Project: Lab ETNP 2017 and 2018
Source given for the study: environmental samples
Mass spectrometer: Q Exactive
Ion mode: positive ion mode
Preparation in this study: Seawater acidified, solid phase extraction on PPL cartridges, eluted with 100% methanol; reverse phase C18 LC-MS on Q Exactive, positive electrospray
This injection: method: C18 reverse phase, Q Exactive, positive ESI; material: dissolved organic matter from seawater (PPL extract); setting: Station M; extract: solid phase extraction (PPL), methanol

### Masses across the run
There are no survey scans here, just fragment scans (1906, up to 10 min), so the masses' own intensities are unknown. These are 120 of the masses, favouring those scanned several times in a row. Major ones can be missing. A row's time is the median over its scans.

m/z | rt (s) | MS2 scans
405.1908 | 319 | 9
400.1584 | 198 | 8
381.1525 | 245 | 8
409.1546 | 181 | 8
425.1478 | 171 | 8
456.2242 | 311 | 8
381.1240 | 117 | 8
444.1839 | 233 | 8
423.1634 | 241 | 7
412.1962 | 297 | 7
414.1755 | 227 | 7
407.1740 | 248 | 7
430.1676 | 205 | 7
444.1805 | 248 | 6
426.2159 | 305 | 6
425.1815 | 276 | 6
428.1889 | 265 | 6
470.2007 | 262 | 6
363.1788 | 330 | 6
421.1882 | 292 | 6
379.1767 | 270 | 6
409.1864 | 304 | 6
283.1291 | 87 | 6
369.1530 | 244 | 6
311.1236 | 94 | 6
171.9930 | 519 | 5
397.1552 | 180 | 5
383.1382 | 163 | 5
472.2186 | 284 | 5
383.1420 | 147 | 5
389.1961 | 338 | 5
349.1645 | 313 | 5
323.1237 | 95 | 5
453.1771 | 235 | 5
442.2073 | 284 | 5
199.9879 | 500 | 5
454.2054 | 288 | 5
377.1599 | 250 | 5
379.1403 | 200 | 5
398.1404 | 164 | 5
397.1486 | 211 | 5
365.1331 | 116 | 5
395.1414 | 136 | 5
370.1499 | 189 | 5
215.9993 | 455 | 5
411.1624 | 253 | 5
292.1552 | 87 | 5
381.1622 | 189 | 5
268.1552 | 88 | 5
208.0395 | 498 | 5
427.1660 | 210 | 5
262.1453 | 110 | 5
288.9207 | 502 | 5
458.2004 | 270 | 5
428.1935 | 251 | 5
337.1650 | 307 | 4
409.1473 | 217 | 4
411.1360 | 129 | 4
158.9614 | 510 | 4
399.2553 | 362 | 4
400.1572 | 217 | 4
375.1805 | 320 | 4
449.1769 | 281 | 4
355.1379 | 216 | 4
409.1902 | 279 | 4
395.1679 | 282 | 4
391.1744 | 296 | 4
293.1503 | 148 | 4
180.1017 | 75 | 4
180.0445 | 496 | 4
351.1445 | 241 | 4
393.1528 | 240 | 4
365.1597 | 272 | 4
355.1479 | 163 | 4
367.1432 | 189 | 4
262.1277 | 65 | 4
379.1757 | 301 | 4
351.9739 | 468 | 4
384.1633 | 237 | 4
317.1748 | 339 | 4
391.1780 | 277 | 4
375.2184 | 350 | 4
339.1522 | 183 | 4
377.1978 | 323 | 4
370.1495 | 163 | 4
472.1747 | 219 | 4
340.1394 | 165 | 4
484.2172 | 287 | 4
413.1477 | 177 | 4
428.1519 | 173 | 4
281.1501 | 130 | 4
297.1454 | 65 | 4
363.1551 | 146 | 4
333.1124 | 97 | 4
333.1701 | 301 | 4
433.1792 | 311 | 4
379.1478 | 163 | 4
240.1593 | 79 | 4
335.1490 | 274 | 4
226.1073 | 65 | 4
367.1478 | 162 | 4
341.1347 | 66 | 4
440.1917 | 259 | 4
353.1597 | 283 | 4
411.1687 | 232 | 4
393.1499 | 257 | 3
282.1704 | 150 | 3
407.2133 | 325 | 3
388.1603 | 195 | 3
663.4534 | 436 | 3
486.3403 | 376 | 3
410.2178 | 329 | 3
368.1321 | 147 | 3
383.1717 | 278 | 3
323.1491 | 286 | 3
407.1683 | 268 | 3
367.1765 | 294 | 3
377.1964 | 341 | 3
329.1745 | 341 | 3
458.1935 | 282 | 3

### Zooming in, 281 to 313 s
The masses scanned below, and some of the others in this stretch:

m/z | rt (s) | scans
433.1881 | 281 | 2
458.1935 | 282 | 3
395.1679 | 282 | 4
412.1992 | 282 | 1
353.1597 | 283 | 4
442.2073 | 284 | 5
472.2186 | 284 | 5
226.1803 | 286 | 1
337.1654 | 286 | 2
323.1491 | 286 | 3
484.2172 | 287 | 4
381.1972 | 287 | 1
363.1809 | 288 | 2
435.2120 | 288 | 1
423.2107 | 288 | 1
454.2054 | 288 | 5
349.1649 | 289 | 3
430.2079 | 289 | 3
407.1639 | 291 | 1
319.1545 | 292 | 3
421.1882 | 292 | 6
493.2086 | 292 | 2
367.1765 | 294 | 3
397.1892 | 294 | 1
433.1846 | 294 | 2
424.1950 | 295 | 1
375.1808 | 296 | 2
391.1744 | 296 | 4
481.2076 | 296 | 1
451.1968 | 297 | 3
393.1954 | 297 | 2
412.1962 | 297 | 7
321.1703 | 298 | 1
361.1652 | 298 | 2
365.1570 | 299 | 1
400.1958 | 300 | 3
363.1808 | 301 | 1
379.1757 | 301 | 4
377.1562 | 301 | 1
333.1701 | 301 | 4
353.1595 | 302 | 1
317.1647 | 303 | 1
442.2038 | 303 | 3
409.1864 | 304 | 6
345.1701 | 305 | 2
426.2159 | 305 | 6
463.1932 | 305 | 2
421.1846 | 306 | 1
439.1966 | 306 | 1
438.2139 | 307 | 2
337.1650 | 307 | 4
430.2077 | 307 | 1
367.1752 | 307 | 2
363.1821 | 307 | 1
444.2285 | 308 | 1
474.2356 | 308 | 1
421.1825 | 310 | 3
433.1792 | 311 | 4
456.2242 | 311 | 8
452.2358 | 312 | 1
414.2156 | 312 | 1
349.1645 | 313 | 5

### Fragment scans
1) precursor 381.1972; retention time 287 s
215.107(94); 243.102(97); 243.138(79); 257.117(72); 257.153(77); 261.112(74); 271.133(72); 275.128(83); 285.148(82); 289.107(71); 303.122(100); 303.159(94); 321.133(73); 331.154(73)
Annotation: Probably not a sample metabolite as such: calcium adduct ion, CaC14H35N3O4S+. Estimated probability 0.55.

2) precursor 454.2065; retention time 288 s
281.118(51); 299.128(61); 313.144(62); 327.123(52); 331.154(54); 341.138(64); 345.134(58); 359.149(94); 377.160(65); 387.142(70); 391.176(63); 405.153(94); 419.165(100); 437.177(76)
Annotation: Composition C22H32NO9+; not identified further. Estimated probability 0.99.
Peak formulas, by exact mass:
313.144 = C19H21O4+
327.123 = C19H19O5+
331.154 = C19H23O5+ loss of C3H9NO4
341.138 = C20H21O5+
345.134 = C19H21O6+
359.149 = C20H23O6+
377.160 = C20H25O7+ loss of C2H7NO2
391.176 = C21H27O7+ loss of CH5NO2
405.153 = C21H25O8+

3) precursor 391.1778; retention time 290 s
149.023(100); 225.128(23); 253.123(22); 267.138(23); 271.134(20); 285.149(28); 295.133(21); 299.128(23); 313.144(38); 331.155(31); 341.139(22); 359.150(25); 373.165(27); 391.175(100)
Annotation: Ion formula probably C21H27O7+. Estimated probability 0.79.
Peak formulas, by exact mass:
149.023 = C8H5O3+
225.128 = C16H17O+ loss of C5H10O6
253.123 = C17H17O2+ loss of C4H10O5
267.138 = C18H19O2+ loss of C3H8O5
271.134 = C17H19O3+ loss of C4H8O4
285.149 = C18H21O3+ loss of C3H6O4
295.133 = C19H19O3+
299.128 = C18H19O4+ loss of C3H8O3
313.144 = C19H21O4+ loss of C2H6O3
331.155 = C19H23O5+ loss of C2H4O2
341.139 = C20H21O5+
359.150 = C20H23O6+ loss of CH4O
373.165 = C21H25O6+ loss of H2O
391.175 = C21H27O7+ (precursor)

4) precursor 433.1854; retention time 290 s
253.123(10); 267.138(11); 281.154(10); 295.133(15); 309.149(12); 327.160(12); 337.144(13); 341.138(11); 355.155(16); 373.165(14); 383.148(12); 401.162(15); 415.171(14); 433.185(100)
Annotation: Ion formula probably C21H30NaO8+. A better scan would help confirm this. Estimated probability 0.82.
Peak formulas, by exact mass:
267.138 = C18H19O2+
281.154 = C19H21O2+
295.133 = C19H19O3+
309.149 = C20H21O3+
327.160 = C20H23O4+
337.144 = C21H21O4+
341.138 = C20H21O5+
355.155 = C21H23O5+
373.165 = C21H25O6+
433.185 = C21H30NaO8+ (precursor)

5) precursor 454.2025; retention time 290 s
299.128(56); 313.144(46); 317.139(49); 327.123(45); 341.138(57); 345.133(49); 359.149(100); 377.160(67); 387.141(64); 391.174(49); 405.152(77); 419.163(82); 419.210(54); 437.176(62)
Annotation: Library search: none. No formula scored well. Mass differences fit NH3 to 437.176.

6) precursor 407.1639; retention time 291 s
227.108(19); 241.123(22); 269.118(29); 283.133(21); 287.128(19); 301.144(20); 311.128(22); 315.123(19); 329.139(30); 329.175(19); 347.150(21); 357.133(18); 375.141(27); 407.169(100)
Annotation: Probably not a sample metabolite as such: calcium adduct ion, CaC16H33NO6S+. Estimated probability 0.69.

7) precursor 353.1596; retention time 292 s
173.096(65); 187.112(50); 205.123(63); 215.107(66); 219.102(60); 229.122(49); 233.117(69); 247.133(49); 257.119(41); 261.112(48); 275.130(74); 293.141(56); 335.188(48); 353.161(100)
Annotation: Ion C18H25O7+, likely [M+H]+ of C18H24O7; structure open. Estimated probability 0.89.
Peak formulas, by exact mass:
173.096 = C12H13O+ loss of C6H12O6
187.112 = C13H15O+ loss of C5H10O6
205.123 = C13H17O2+ loss of C5H8O5
215.107 = C14H15O2+ loss of C4H10O5
219.102 = C13H15O3+ loss of C5H10O4
229.122 = C15H17O2+ loss of C3H8O5
233.117 = C14H17O3+ loss of C4H8O4
247.133 = C15H19O3+ loss of C3H6O4
261.112 = C15H17O4+ loss of C3H8O3
353.161 = C18H25O7+ (precursor)

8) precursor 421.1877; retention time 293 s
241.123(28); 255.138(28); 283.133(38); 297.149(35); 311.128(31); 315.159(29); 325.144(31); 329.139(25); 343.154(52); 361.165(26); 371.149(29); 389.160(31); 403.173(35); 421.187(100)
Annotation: Ion C22H29O8+, likely [M+H]+ of C22H28O8; structure open. Estimated probability 0.87.
Peak formulas, by exact mass:
241.123 = C16H17O2+ loss of C6H12O6
255.138 = C17H19O2+ loss of C5H10O6
283.133 = C18H19O3+ loss of C4H10O5
297.149 = C19H21O3+ loss of C3H8O5
311.128 = C19H19O4+
315.159 = C19H23O4+ loss of C3H6O4
325.144 = C20H21O4+
329.139 = C19H21O5+ loss of C3H8O3
343.154 = C20H23O5+ loss of C2H6O3
361.165 = C20H25O6+ loss of C2H4O2
371.149 = C21H23O6+
389.160 = C21H25O7+ loss of CH4O
421.187 = C22H29O8+ (precursor)

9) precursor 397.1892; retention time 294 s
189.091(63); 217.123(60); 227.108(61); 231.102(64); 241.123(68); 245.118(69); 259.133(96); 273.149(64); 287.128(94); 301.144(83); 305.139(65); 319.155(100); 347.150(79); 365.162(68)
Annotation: Probably not a sample metabolite as such: calcium adduct ion, CaC16H36NO5Cl+. Estimated probability 0.63.

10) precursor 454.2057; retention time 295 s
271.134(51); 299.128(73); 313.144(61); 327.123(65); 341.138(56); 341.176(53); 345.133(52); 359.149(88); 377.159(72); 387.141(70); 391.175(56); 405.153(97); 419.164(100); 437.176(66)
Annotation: Composition C22H32NO9+; not identified further. Estimated probability 0.99.
Peak formulas, by exact mass:
271.134 = C17H19O3+ loss of C5H13NO6
313.144 = C19H21O4+
327.123 = C19H19O5+
341.138 = C20H21O5+
341.176 = C21H25O4+
345.133 = C19H21O6+
359.149 = C20H23O6+
377.159 = C20H25O7+ loss of C2H7NO2
391.175 = C21H27O7+ loss of CH5NO2

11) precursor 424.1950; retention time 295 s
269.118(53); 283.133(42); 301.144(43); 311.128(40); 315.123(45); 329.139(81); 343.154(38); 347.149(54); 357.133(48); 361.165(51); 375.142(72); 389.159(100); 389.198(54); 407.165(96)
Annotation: Ion C21H30NO8+, likely [M+NH4]+ of C21H26O8; structure open. Estimated probability 0.96.
Peak formulas, by exact mass:
283.133 = C18H19O3+
301.144 = C18H21O4+ loss of C3H9NO4
311.128 = C19H19O4+
315.123 = C18H19O5+
329.139 = C19H21O5+
343.154 = C20H23O5+
347.149 = C19H23O6+ loss of C2H7NO2
357.133 = C20H21O6+
361.165 = C20H25O6+ loss of CH5NO2
389.159 = C21H25O7+ loss of H2O + NH3

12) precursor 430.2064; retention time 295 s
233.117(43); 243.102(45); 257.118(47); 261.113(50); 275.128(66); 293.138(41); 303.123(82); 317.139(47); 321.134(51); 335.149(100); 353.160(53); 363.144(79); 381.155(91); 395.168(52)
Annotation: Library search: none. No formula scored well.

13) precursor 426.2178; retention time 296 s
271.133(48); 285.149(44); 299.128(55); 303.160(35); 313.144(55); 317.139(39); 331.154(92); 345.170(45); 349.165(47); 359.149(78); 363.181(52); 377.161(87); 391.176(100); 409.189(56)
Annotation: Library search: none. No formula scored well.

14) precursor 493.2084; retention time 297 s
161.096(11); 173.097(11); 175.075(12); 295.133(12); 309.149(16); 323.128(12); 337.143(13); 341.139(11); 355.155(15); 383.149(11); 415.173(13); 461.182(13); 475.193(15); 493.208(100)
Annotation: Ion formula probably C25H33O10+. Estimated probability 0.57.
Peak formulas, by exact mass:
161.096 = C11H13O+
173.097 = C12H13O+
175.075 = C11H11O2+
295.133 = C19H19O3+ loss of C6H14O7
309.149 = C20H21O3+ loss of C5H12O7
341.139 = C20H21O5+ loss of C5H12O5
355.155 = C21H23O5+ loss of C4H10O5
383.149 = C22H23O6+
461.182 = C24H29O9+ loss of CH4O
493.208 = C25H33O10+ (precursor)

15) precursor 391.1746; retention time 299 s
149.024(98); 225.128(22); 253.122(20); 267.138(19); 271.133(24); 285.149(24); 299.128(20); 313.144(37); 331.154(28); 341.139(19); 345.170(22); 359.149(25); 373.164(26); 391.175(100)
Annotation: Composition C21H27O7+; not identified further. A better scan would help confirm this. Estimated probability 0.96.
Peak formulas, by exact mass:
149.024 = C8H5O3+
225.128 = C16H17O+ loss of C5H10O6
253.122 = C17H17O2+ loss of C4H10O5
267.138 = C18H19O2+ loss of C3H8O5
271.133 = C17H19O3+ loss of C4H8O4
285.149 = C18H21O3+ loss of C3H6O4
299.128 = C18H19O4+ loss of C3H8O3
313.144 = C19H21O4+ loss of C2H6O3
331.154 = C19H23O5+ loss of C2H4O2
341.139 = C20H21O5+
345.170 = C20H25O5+ loss of CH2O2
359.149 = C20H23O6+ loss of CH4O
373.164 = C21H25O6+ loss of H2O
391.175 = C21H27O7+ (precursor)

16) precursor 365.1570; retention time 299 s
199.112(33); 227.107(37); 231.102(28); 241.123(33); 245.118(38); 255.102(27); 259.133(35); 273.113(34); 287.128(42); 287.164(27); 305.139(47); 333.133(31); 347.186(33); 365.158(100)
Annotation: Ion C19H25O7+, likely [M+H]+ of C19H24O7; structure open. Estimated probability 0.85.
Peak formulas, by exact mass:
199.112 = C14H15O+ loss of C5H10O6
227.107 = C15H15O2+ loss of C4H10O5
231.102 = C14H15O3+ loss of C5H10O4
241.123 = C16H17O2+ loss of C3H8O5
245.118 = C15H17O3+ loss of C4H8O4
255.102 = C16H15O3+
259.133 = C16H19O3+ loss of C3H6O4
273.113 = C16H17O4+ loss of C3H8O3
287.128 = C17H19O4+ loss of C2H6O3
287.164 = C18H23O3+ loss of CH2O4
305.139 = C17H21O5+ loss of C2H4O2
333.133 = C18H21O6+ loss of CH4O
365.158 = C19H25O7+ (precursor)

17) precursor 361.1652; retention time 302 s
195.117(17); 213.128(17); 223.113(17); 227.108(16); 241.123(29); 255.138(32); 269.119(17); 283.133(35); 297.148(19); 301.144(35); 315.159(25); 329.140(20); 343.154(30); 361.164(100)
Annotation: Composition C20H25O6+; not identified further. Estimated probability 1.00.
Peak formulas, by exact mass:
195.117 = C15H15+ loss of C5H10O6
213.128 = C15H17O+ loss of C5H8O5
223.113 = C16H15O+ loss of C4H10O5
227.108 = C15H15O2+ loss of C5H10O4
241.123 = C16H17O2+ loss of C4H8O4
255.138 = C17H19O2+ loss of C3H6O4
283.133 = C18H19O3+ loss of C2H6O3
297.148 = C19H21O3+ loss of CH2O2 + H2O
301.144 = C18H21O4+ loss of C2H4O2
315.159 = C19H23O4+ loss of CH2O2
329.140 = C19H21O5+ loss of CH4O
343.154 = C20H23O5+ loss of H2O
361.164 = C20H25O6+ (precursor)

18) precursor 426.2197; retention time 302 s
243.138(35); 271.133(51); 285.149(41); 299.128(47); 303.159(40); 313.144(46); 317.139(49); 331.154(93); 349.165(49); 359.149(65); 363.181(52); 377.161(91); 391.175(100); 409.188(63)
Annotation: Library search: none. No formula scored well.

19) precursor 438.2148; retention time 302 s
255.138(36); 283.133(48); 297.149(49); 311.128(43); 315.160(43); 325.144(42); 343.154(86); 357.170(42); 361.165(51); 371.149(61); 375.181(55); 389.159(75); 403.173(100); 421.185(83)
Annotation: Ion C22H32NO8+, likely [M+NH4]+ of C22H28O8; structure open. Estimated probability 0.96.
Peak formulas, by exact mass:
255.138 = C17H19O2+ loss of C5H13NO6
297.149 = C19H21O3+
311.128 = C19H19O4+
315.160 = C19H23O4+ loss of C3H9NO4
325.144 = C20H21O4+
343.154 = C20H23O5+
357.170 = C21H25O5+
361.165 = C20H25O6+ loss of C2H7NO2
371.149 = C21H23O6+
375.181 = C21H27O6+ loss of CH5NO2
389.159 = C21H25O7+
421.185 = C22H29O8+ loss of NH3

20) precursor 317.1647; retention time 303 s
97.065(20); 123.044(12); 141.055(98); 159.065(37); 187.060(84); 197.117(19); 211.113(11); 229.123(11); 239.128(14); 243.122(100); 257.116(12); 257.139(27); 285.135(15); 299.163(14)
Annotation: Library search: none. No formula scored well. Fragments with one fitting formula: 97.065 C6H9O+.

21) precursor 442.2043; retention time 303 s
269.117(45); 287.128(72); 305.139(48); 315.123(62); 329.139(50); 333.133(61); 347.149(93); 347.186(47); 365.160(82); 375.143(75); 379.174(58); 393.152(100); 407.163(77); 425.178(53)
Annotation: Composition C21H32NO9+; not identified further. Estimated probability 1.00.
Peak formulas, by exact mass:
305.139 = C17H21O5+ loss of C4H11NO4
315.123 = C18H19O5+
329.139 = C19H21O5+
333.133 = C18H21O6+
347.149 = C19H23O6+
347.186 = C20H27O5+ loss of CH5NO4
365.160 = C19H25O7+ loss of C2H7NO2
375.143 = C20H23O7+
379.174 = C20H27O7+ loss of CH5NO2

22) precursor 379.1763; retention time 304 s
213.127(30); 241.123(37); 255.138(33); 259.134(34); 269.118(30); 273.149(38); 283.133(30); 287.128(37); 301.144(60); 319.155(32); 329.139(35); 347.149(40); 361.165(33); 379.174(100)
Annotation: Ion C20H27O7+, likely [M+H]+ of C20H26O7; structure open. Estimated probability 0.90.
Peak formulas, by exact mass:
213.127 = C15H17O+ loss of C5H10O6
241.123 = C16H17O2+ loss of C4H10O5
255.138 = C17H19O2+ loss of C3H8O5
259.134 = C16H19O3+ loss of C4H8O4
269.118 = C17H17O3+
273.149 = C17H21O3+ loss of C3H6O4
283.133 = C18H19O3+
287.128 = C17H19O4+ loss of C3H8O3
301.144 = C18H21O4+ loss of C2H6O3
319.155 = C18H23O5+ loss of C2H4O2
329.139 = C19H21O5+
347.149 = C19H23O6+ loss of CH4O
361.165 = C20H25O6+ loss of H2O
379.174 = C20H27O7+ (precursor)

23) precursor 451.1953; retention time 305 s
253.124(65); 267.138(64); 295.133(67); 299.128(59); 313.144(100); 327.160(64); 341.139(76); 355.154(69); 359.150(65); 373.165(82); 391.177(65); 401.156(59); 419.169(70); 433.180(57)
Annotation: Ion C23H31O9+, likely [M+H]+ of C23H30O9; structure open. Estimated probability 0.84.
Peak formulas, by exact mass:
253.124 = C17H17O2+ loss of C6H14O7
267.138 = C18H19O2+ loss of C5H12O7
299.128 = C18H19O4+ loss of C5H12O5
313.144 = C19H21O4+ loss of C4H10O5
327.160 = C20H23O4+ loss of C3H8O5
341.139 = C20H21O5+
355.154 = C21H23O5+
359.150 = C20H23O6+ loss of C3H8O3
373.165 = C21H25O6+ loss of C2H6O3
391.177 = C21H27O7+ loss of C2H4O2
419.169 = C22H27O8+ loss of CH4O

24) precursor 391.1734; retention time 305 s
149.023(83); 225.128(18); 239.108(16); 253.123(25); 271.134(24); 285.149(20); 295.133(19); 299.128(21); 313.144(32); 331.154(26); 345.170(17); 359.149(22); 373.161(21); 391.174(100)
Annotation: Ion C21H27O7+, likely [M+H]+ of C21H26O7; structure open. Estimated probability 0.78.
Peak formulas, by exact mass:
149.023 = C8H5O3+
225.128 = C16H17O+ loss of C5H10O6
239.108 = C16H15O2+ loss of C5H12O5
253.123 = C17H17O2+ loss of C4H10O5
271.134 = C17H19O3+ loss of C4H8O4
285.149 = C18H21O3+ loss of C3H6O4
295.133 = C19H19O3+
299.128 = C18H19O4+ loss of C3H8O3
313.144 = C19H21O4+ loss of C2H6O3
331.154 = C19H23O5+ loss of C2H4O2
345.170 = C20H25O5+ loss of CH2O2
359.149 = C20H23O6+ loss of CH4O
391.174 = C21H27O7+ (precursor)

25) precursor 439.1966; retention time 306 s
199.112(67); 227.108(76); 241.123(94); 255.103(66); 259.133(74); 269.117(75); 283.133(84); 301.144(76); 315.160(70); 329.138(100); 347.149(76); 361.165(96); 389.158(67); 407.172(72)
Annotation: Composition C22H31O9+; not identified further. Estimated probability 0.93.
Peak formulas, by exact mass:
199.112 = C14H15O+
227.108 = C15H15O2+
241.123 = C16H17O2+ loss of C6H14O7
259.133 = C16H19O3+ loss of C6H12O6
301.144 = C18H21O4+ loss of C4H10O5
315.160 = C19H23O4+ loss of C3H8O5
329.138 = C19H21O5+
347.149 = C19H23O6+ loss of C3H8O3
361.165 = C20H25O6+ loss of C2H6O3
389.158 = C21H25O7+

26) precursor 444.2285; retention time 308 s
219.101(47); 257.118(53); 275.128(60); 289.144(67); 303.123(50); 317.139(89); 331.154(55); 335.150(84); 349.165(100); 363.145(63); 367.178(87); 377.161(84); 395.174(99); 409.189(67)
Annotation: Ion formula probably C20H36NaO9+. The selected precursor is its M+1 isotope peak.

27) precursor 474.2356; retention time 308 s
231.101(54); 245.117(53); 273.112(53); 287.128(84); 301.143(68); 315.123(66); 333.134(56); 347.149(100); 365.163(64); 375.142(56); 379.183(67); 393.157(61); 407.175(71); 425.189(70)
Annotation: Composition C22H36NO10+; not identified further.

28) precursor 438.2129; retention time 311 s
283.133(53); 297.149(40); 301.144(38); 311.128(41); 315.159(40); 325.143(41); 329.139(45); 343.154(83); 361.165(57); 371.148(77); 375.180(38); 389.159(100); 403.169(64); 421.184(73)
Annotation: Ion C22H32NO8+, likely [M+NH4]+ of C22H28O8; structure open. Estimated probability 0.97.
Peak formulas, by exact mass:
297.149 = C19H21O3+
301.144 = C18H21O4+ loss of C4H11NO4
311.128 = C19H19O4+
315.159 = C19H23O4+ loss of C3H9NO4
325.143 = C20H21O4+
329.139 = C19H21O5+
343.154 = C20H23O5+
361.165 = C20H25O6+ loss of C2H7NO2
371.148 = C21H23O6+
375.180 = C21H27O6+ loss of CH5NO2
389.159 = C21H25O7+

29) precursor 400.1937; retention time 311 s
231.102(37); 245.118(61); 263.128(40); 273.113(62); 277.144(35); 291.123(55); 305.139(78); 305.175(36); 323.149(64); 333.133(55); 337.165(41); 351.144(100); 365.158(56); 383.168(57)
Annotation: Ion formula probably C17H31NNaO8+. This ion alone may not settle the call. Estimated probability 0.85.
Peak formulas, by exact mass:
231.102 = C14H15O3+
245.118 = C15H17O3+
263.128 = C15H19O4+
273.113 = C16H17O4+
277.144 = C16H21O4+
291.123 = C16H19O5+
305.139 = C17H21O5+
323.149 = C17H23O6+
383.168 = C17H28NaO8+ loss of NH3

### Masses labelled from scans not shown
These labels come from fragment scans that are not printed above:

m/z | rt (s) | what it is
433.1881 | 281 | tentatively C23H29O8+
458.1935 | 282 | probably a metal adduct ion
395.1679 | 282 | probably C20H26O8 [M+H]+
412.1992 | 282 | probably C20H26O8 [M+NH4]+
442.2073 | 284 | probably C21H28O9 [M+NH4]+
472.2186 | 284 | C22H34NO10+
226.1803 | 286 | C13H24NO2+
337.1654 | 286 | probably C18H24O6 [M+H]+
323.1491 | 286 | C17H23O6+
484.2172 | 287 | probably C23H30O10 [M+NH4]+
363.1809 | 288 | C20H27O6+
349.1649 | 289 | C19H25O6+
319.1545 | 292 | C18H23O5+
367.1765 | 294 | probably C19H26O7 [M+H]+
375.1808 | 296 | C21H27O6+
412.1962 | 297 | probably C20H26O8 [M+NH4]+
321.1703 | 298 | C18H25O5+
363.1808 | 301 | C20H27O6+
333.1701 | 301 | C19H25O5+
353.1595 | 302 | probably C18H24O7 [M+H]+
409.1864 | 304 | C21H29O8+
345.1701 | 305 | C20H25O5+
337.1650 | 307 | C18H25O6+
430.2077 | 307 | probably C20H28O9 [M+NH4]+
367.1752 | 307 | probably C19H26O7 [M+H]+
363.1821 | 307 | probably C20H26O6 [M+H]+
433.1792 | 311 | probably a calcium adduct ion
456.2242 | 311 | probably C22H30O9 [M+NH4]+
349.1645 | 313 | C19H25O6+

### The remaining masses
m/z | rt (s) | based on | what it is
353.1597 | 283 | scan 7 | probably C18H24O7 [M+H]+
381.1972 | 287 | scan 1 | probably a calcium adduct ion
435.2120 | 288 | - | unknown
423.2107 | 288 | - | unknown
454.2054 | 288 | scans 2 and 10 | C22H32NO9+
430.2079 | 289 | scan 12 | unknown
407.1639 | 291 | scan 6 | probably a calcium adduct ion
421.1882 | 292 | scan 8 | probably C22H28O8 [M+H]+
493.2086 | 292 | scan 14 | tentatively C25H33O10+
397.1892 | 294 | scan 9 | probably a calcium adduct ion
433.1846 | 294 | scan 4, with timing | tentatively C21H30NaO8+, though it may just be [M+H-H2O]+ of the molecule that gives 451.1968 (C23H30O9)
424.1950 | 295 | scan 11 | probably C21H26O8 [M+NH4]+
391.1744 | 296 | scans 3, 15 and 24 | probably C21H26O7 [M+H]+
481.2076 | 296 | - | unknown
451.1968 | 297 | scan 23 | probably C23H30O9 [M+H]+
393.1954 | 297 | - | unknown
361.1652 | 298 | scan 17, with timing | probably [M+H-H2O]+ of the molecule that gives 379.1757 (C20H26O7)
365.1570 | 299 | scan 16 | probably C19H24O7 [M+H]+
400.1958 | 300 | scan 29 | tentatively C17H31NNaO8+
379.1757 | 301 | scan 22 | probably C20H26O7 [M+H]+
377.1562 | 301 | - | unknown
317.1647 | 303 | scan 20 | unknown
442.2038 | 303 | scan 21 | C21H32NO9+
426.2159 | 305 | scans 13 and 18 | unknown
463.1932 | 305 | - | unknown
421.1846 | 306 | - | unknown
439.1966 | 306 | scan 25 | C22H31O9+
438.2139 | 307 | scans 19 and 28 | probably C22H28O8 [M+NH4]+
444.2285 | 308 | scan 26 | perhaps an isotope peak of C20H36NaO9+
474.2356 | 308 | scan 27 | probably C22H36NO10+
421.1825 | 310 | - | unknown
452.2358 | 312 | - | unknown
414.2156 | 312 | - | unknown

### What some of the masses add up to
- At 301 s, 2 masses probably come from one molecule, C20H26O7: 379.1757 [M+H]+ and 361.1652 [M+H-H2O]+.